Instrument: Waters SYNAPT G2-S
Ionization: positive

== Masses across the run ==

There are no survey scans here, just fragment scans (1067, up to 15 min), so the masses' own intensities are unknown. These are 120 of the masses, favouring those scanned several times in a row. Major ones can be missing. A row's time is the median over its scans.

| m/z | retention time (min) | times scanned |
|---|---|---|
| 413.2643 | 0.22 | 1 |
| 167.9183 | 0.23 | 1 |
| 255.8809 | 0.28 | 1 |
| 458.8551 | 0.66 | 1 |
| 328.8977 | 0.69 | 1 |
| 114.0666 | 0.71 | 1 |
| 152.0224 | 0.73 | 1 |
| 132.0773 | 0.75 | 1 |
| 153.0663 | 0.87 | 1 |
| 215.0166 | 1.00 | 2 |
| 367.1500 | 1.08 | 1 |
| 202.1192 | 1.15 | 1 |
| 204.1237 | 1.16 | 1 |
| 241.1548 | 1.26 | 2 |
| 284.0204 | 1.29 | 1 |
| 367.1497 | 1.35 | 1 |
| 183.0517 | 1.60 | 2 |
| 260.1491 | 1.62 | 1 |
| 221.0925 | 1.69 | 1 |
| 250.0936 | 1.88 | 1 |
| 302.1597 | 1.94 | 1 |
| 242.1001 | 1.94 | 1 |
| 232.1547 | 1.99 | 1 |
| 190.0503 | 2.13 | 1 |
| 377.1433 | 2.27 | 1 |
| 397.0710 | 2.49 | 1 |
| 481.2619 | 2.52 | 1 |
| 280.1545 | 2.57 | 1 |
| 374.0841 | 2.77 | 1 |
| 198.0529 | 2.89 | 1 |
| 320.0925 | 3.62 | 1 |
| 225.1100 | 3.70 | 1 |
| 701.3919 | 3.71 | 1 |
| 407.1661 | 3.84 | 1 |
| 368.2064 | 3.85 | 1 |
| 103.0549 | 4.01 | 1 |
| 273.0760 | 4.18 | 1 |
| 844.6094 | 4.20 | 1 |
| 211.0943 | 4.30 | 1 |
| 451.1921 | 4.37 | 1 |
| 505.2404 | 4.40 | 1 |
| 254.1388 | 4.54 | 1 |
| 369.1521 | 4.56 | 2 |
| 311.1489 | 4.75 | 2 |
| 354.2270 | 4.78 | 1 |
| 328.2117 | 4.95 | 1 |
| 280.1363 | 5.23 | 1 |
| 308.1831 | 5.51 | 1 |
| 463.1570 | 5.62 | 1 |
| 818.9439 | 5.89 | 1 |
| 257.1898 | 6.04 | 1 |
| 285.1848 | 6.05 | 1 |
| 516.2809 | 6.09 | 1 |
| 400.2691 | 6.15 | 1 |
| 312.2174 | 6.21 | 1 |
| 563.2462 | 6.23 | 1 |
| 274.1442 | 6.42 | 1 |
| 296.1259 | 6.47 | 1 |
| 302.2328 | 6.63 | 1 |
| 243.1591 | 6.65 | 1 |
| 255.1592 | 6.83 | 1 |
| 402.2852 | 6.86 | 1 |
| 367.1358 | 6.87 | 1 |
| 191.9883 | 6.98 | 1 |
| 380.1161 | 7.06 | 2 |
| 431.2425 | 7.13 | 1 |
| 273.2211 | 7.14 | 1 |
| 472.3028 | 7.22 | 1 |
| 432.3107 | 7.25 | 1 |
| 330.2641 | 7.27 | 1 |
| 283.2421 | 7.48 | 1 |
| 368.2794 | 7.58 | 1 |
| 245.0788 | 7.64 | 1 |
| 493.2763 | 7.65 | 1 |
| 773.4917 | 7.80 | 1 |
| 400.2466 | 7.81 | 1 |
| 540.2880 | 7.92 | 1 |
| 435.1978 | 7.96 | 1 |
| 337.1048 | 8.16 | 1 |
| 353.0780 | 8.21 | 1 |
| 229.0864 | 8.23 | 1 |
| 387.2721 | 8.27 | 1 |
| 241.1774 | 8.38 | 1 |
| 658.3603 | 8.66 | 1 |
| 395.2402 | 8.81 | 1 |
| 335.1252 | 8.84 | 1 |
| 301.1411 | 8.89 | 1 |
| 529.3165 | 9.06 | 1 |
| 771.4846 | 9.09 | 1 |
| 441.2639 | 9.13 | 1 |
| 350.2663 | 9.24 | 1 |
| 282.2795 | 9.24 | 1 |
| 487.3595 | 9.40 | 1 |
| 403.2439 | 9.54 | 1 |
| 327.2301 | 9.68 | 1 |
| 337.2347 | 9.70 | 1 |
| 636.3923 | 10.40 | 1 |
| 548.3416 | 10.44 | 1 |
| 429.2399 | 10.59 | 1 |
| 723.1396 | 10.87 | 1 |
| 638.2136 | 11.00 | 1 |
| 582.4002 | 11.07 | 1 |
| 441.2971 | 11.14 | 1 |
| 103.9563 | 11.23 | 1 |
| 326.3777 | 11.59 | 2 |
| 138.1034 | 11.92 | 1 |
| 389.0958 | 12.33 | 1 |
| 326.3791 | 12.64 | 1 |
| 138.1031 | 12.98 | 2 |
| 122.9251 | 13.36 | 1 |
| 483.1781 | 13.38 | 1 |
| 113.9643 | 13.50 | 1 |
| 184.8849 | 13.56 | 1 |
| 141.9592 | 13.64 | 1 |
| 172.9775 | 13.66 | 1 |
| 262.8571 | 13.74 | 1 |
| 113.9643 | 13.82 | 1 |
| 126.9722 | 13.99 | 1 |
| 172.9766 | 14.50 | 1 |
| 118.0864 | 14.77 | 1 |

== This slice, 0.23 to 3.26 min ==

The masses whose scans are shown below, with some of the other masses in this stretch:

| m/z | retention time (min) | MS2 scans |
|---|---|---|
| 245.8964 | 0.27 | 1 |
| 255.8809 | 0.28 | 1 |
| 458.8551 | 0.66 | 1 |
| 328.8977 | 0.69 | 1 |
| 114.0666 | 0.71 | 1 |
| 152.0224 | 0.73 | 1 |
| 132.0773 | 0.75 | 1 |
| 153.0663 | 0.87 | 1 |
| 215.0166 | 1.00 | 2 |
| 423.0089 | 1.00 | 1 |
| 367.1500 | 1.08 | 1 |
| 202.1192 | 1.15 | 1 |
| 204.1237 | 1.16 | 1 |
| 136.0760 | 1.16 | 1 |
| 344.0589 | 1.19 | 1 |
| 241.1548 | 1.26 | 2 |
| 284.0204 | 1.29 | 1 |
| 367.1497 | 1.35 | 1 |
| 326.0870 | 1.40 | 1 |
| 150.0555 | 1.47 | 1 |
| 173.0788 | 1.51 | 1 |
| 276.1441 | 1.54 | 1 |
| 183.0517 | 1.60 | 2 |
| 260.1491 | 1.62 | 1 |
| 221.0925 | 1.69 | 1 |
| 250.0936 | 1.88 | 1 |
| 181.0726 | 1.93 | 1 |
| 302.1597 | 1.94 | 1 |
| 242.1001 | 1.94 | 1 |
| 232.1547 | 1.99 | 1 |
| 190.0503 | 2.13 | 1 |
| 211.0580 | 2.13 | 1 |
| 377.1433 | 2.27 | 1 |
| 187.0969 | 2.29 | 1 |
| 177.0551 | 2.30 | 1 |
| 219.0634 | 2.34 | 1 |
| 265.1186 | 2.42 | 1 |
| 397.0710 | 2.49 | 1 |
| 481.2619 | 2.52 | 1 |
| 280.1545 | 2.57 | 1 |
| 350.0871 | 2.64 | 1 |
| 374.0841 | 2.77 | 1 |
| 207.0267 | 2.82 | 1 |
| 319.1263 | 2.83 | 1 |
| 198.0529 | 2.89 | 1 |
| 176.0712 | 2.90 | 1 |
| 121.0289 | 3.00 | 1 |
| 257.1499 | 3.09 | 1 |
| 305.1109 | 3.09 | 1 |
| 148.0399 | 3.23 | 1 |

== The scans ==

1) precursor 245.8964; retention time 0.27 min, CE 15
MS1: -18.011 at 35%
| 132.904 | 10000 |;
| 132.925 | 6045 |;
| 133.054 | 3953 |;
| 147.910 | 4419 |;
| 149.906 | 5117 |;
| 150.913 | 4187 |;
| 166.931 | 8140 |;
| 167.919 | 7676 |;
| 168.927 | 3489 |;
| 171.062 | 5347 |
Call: Likely inorganic or metal-containing ion. This scan alone may not settle the call.

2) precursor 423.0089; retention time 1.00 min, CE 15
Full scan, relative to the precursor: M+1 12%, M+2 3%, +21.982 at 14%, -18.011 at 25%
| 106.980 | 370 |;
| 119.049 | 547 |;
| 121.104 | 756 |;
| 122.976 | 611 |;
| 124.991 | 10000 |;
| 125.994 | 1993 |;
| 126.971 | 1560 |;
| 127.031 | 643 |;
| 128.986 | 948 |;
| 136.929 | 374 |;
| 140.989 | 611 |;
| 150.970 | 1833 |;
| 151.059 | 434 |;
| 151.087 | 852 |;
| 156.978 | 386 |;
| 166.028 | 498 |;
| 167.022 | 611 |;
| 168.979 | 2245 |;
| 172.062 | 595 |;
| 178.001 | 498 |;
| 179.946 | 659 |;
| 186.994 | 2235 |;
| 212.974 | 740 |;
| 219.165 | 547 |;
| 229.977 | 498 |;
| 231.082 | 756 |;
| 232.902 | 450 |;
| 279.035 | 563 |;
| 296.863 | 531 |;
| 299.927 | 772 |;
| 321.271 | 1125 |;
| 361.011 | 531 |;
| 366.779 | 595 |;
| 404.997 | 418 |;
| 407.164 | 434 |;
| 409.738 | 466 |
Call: Formula candidates: C11H11N4O12S+ 0.20. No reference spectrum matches.

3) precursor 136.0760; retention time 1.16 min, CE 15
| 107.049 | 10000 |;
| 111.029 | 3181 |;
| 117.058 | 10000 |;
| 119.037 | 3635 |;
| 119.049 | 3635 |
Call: Ion formula C8H10NO+; adduct and structure open.
Peak formulas, by exact mass: 119.049 C8H7O+ (NH3 lost); 107.049 C7H7O+ (CH3N lost)

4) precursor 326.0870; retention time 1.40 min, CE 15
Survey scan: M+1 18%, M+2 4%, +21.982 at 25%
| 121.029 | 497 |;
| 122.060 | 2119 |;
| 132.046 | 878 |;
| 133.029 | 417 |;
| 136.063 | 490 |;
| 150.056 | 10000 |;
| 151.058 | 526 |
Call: C14H16NO8+; most likely C14H15NO8 as [M+H]+. No structure assigned.
Peak formulas, by exact mass: 150.056 C8H8NO2+ (C6H8O6 lost); 133.029 C8H5O2+ (C6H11NO6 lost); 132.046 C8H6NO+ (C6H10O7 lost); 122.060 C7H8NO+; 121.029 C7H5O2+

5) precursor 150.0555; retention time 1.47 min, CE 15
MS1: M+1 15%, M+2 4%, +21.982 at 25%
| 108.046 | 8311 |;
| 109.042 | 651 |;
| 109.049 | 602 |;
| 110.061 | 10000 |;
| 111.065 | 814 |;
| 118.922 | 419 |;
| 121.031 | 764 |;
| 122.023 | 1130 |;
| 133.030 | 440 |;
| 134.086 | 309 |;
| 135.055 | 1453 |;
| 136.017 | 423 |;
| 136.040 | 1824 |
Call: Ion formula C8H8NO2+; adduct and structure open.
Peak formulas, by exact mass: 136.040 C7H6NO2+ (CH2 lost); 133.030 C8H5O2+ (NH3 lost); 122.023 C6H4NO2+ (C2H4 lost); 108.046 C6H6NO+ (C2H2O lost)
Candidates for C8H7NO2 [M+H]+, with the chance of each: NAPQI, CC(=O)N=C1C=CC(=O)C=C1: 24%; not listed: 76%

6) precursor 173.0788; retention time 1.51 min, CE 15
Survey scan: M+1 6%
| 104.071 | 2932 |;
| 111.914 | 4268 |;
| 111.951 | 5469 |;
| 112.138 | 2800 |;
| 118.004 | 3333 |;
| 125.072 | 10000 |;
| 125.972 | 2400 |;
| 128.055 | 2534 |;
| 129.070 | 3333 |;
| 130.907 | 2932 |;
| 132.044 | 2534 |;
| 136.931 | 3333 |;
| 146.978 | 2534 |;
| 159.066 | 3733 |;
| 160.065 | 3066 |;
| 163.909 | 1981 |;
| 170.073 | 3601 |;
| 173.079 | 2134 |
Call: Small ions: 104.071 C4H10NO2+. No formula scored well. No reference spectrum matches.

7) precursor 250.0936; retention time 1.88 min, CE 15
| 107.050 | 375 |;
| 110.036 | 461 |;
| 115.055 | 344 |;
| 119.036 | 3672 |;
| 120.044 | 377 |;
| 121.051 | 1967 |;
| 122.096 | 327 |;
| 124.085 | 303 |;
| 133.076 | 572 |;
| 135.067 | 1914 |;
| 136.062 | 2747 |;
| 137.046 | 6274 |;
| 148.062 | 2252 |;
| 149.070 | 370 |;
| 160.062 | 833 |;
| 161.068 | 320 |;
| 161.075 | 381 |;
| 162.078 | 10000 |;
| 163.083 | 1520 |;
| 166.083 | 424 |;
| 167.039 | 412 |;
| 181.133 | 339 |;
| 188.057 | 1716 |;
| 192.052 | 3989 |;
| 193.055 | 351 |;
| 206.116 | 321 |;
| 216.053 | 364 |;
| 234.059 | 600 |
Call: C10H12N5O3+; most likely C10H11N5O3 as [M+H]+. No structure assigned.
Peak formulas, by exact mass: 192.052 C7H6N5O2+ (C3H6O lost); 188.057 C8H6N5O+ (C2H6O2 lost); 162.078 C7H8N5+ (C3H4O3 lost); 160.062 C7H6N5+ (C3H6O3 lost); 148.062 C6H6N5+ (C4H6O3 lost); 137.046 C5H5N4O+ (C5H7NO2 lost); 136.062 C5H6N5+ (C5H6O3 lost); 135.067 C6H7N4+ (C4H5NO3 lost); 133.076 C8H9N2+ (C2H3N3O3 lost); 121.051 C5H5N4+ (C5H7NO3 lost); 119.036 C5H3N4+ (C5H9NO3 lost)

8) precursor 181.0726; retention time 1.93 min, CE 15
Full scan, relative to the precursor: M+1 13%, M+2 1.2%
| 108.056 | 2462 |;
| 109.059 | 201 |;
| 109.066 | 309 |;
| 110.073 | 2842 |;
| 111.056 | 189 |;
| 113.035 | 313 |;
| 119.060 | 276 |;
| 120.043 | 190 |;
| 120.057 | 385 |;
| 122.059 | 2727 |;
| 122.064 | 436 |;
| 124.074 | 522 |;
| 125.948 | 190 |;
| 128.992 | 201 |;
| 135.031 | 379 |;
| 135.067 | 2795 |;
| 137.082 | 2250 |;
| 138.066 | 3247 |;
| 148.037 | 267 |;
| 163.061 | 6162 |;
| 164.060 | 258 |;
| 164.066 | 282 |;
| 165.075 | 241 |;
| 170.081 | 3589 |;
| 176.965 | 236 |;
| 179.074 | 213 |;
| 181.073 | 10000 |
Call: C7H9N4O2+; most likely C7H8N4O2 as [M+H]+. No structure assigned.
Peak formulas, by exact mass: 181.073 C7H9N4O2+ (precursor); 163.061 C7H7N4O+ (H2O lost); 138.066 C6H8N3O+ (HNCO lost); 137.082 C6H9N4+ (CO2 lost); 135.067 C6H7N4+ (CH2O2 lost); 135.031 C5H3N4O+ (C2H6O lost); 120.057 C6H6N3+ (CH3NO2 lost); 113.035 C4H5N2O2+ (C3H4N2 lost); 110.073 C5H8N3+ (C2HNO2 lost); 108.056 C5H6N3+ (C2H3NO2 lost)
Candidates for C7H8N4O2 [M+H]+, with the chance of each: Theobromine, Cn1cnc2c1c(=O)[nH]c(=O)n2C: 22%; not listed: 78%

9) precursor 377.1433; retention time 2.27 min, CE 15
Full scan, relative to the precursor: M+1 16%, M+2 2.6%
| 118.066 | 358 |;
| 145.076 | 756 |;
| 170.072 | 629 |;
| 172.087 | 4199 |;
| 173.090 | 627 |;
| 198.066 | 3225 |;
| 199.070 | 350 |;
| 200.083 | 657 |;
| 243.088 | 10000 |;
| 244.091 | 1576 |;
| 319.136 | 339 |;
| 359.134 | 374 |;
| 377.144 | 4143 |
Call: Level 3: C17H20N4O6 | [M+H]+ | Riboflavin or isomer | Cc1cc2nc3c(=O)[nH]c(=O)nc-3n(CC(O)C(O)C(O)CO)c2cc1C.
Peak formulas, by exact mass: 377.144 C17H21N4O6+ (precursor); 359.134 C17H19N4O5+ (H2O lost); 200.083 C11H10N3O+ (C6H11NO5 lost); 198.066 C11H8N3O+ (C6H13NO5 lost); 172.087 C10H10N3+

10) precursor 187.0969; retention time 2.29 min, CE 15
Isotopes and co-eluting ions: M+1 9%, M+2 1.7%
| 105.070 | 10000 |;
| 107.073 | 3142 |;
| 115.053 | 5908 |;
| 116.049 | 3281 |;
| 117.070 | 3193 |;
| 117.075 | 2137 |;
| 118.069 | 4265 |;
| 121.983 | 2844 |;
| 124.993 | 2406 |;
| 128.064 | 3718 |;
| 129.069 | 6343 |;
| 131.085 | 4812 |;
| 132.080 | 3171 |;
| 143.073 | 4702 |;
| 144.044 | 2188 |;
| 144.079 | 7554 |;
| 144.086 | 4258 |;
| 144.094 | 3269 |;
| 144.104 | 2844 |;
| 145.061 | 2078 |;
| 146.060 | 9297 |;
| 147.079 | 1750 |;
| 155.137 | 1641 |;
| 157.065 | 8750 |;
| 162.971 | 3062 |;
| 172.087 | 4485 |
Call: Small ions: 116.049 C8H6N+. No formula scored well. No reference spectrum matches.

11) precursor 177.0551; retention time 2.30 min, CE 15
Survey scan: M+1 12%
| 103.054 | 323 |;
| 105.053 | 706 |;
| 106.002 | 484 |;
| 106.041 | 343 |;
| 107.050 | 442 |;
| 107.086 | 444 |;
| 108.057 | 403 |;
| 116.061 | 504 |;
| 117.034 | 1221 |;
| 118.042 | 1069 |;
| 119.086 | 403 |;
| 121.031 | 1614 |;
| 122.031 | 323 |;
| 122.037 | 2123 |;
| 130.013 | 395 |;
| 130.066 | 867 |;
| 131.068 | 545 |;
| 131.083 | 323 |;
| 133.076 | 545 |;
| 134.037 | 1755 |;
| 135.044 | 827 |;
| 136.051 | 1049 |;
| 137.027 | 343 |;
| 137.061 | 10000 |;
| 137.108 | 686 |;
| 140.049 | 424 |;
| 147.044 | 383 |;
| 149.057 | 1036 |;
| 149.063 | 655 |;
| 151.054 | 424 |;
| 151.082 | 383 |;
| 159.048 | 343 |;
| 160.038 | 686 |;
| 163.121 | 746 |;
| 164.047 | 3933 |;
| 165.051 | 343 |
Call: Ion formula C10H9O3+; adduct and structure open.
Peak formulas, by exact mass: 135.044 C8H7O2+ (C2H2O lost); 117.034 C8H5O+ (C2H4O2 lost); 107.050 C7H7O+ (C3H2O2 lost)

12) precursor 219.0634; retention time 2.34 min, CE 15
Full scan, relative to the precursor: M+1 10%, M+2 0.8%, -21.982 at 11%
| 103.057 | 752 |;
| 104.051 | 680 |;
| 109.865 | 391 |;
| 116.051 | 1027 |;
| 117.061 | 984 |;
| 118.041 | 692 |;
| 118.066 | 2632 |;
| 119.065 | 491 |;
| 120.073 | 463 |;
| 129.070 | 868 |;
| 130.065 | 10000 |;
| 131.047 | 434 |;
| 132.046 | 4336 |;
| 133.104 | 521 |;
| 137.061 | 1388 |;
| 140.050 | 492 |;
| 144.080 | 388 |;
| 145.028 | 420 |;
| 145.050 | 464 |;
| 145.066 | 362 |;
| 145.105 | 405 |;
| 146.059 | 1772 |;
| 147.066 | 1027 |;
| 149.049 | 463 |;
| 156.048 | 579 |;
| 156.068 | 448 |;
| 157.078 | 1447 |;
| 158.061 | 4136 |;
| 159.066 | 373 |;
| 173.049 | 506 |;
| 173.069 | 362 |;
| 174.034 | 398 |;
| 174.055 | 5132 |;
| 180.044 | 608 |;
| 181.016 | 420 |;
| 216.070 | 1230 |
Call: No formula scored well. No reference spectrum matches.

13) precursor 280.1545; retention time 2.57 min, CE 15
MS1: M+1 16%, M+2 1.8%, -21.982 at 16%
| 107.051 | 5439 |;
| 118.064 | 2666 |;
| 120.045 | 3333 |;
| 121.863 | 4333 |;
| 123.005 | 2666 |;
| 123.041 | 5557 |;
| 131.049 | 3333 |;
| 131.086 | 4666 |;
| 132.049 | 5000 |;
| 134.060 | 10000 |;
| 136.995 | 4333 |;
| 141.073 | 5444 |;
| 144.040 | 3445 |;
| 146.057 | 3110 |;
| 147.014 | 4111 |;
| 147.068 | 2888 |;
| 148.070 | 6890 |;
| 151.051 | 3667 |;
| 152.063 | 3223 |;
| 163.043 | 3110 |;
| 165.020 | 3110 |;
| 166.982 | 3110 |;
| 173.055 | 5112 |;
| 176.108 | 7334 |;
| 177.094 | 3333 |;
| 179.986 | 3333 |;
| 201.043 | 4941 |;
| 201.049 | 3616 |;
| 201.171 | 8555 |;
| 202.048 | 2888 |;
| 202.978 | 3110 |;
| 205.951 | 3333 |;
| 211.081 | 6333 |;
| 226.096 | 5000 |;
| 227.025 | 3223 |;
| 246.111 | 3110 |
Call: Tentative composition C15H22NO4+. Some main peaks are unassigned, so the spectrum may be mixed.

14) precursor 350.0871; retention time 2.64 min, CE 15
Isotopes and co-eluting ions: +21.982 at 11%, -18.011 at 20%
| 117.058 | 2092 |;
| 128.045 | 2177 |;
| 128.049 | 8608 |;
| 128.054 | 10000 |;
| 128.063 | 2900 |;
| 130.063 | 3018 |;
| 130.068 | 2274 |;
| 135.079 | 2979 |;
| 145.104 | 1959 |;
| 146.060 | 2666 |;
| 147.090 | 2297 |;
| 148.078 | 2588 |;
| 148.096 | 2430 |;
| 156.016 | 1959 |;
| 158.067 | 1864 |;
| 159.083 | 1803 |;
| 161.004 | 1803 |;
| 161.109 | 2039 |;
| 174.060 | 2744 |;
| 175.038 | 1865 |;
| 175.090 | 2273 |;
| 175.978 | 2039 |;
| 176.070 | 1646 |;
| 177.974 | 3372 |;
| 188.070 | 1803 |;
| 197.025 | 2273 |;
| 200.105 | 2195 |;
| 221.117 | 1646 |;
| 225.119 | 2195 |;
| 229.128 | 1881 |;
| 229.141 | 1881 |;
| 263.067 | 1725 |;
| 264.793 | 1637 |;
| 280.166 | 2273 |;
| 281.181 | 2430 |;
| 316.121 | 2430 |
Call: Small ions: 148.096 C6H14NO3+, 128.049 C9H6N+. No formula scored well. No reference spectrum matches.

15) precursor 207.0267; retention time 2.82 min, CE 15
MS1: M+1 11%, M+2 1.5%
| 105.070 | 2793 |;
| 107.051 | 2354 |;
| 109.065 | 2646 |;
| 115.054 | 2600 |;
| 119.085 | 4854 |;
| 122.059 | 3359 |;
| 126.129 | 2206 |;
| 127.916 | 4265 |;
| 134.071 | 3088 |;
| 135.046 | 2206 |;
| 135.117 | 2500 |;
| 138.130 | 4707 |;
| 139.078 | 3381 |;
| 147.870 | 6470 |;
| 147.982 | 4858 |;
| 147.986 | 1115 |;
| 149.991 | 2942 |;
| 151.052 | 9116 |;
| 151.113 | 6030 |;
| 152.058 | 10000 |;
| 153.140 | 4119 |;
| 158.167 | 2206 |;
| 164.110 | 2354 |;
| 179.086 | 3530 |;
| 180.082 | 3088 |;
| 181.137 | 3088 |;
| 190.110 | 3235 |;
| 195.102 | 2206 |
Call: Tentative composition C8H8NaO5+. This ion alone may not settle the call. Some main peaks are unassigned, so the spectrum may be mixed.

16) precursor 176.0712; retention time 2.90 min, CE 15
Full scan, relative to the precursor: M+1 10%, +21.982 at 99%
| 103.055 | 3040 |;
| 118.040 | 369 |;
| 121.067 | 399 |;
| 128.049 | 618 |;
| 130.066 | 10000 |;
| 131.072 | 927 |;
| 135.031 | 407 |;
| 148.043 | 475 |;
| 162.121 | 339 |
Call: C10H10NO2+; most likely C10H9NO2 as [M+H]+. No structure assigned. Class: Indoles and derivatives.
Peak formulas, by exact mass: 130.066 C9H8N+ (CH2O2 lost); 128.049 C9H6N+ (CH4O2 lost); 103.055 C8H7+ (C2H3NO2 lost)
Candidates for C10H9NO2 [M+H]+, with the chance of each: Indole-3-acetic acid, O=C(O)Cc1c[nH]c2ccccc12: 34%; not listed: 66%

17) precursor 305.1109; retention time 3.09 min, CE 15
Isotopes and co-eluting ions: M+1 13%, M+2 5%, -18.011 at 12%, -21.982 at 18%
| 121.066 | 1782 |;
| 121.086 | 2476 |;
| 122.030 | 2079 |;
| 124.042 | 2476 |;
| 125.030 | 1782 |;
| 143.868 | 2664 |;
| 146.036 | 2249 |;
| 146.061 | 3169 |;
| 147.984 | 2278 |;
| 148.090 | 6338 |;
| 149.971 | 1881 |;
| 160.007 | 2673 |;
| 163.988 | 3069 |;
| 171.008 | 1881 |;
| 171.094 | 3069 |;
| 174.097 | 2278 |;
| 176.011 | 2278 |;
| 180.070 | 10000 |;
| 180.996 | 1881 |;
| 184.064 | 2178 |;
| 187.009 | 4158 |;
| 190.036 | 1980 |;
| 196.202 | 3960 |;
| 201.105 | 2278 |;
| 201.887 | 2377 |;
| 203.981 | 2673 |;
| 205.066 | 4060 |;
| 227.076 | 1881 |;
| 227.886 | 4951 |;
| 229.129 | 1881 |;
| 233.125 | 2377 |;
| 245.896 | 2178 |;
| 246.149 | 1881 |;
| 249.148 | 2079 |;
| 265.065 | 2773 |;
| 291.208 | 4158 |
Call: Small ions: 121.086 C5H13O3+. No formula scored well. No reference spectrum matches.

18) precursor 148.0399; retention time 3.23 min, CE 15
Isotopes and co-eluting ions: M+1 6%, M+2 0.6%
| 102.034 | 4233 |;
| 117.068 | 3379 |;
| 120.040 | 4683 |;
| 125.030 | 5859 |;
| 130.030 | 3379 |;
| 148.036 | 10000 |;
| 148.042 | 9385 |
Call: Tentative composition C8H6NO2+.

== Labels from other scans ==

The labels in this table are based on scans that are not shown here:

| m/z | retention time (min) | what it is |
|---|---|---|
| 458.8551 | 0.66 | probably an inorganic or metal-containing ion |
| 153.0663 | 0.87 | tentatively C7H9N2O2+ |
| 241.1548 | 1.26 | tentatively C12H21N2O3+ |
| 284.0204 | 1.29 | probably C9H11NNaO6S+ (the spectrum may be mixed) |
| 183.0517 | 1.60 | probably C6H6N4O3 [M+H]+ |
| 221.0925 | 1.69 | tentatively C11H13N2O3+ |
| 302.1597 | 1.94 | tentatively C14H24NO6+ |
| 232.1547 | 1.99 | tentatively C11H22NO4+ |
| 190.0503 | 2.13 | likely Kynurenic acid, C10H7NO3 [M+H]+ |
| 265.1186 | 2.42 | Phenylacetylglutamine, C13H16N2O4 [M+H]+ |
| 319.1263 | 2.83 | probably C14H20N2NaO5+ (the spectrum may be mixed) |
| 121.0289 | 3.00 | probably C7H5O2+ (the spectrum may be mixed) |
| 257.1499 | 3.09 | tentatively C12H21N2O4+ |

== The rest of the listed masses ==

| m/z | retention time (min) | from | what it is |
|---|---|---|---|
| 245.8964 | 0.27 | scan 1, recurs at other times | probably an inorganic or metal-containing ion (perhaps background, or a peak's tail) |
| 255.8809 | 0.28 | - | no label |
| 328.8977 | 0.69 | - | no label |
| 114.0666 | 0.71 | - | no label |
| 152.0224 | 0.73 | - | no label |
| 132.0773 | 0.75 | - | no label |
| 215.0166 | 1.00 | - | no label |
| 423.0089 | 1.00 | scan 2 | no label |
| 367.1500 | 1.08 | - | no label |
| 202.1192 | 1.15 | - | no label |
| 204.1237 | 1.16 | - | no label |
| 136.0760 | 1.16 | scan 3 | C8H10NO+ |
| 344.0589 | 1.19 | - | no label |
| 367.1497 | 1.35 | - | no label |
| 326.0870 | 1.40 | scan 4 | probably C14H15NO8 [M+H]+ |
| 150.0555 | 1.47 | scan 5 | C8H8NO2+ |
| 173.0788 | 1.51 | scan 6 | no label |
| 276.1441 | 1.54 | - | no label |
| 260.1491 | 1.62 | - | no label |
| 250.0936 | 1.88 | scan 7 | probably C10H11N5O3 [M+H]+ |
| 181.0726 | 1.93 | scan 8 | probably C7H8N4O2 [M+H]+ |
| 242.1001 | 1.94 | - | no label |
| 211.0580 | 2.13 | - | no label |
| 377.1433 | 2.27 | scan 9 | tentatively Riboflavin or an isomer, C17H20N4O6 [M+H]+ |
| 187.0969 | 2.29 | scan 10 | no label |
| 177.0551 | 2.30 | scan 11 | C10H9O3+ |
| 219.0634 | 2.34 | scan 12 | no label |
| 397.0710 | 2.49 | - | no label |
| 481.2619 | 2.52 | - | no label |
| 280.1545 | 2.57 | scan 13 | tentatively C15H22NO4+ (the spectrum may be mixed) |
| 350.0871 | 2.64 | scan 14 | no label |
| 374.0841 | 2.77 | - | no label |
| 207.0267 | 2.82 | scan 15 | tentatively C8H8NaO5+ (the spectrum may be mixed) |
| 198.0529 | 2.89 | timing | probably [M+Na]+ of the molecule that gives 176.0712 (C10H9NO2) |
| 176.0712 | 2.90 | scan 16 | probably C10H9NO2 [M+H]+ |
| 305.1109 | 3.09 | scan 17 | no label |
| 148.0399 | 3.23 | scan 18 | tentatively C8H6NO2+ |

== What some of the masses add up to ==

- At 2.90 min, 2 masses probably come from one molecule, C10H9NO2: 176.0712 [M+H]+ and 198.0529 [M+Na]+.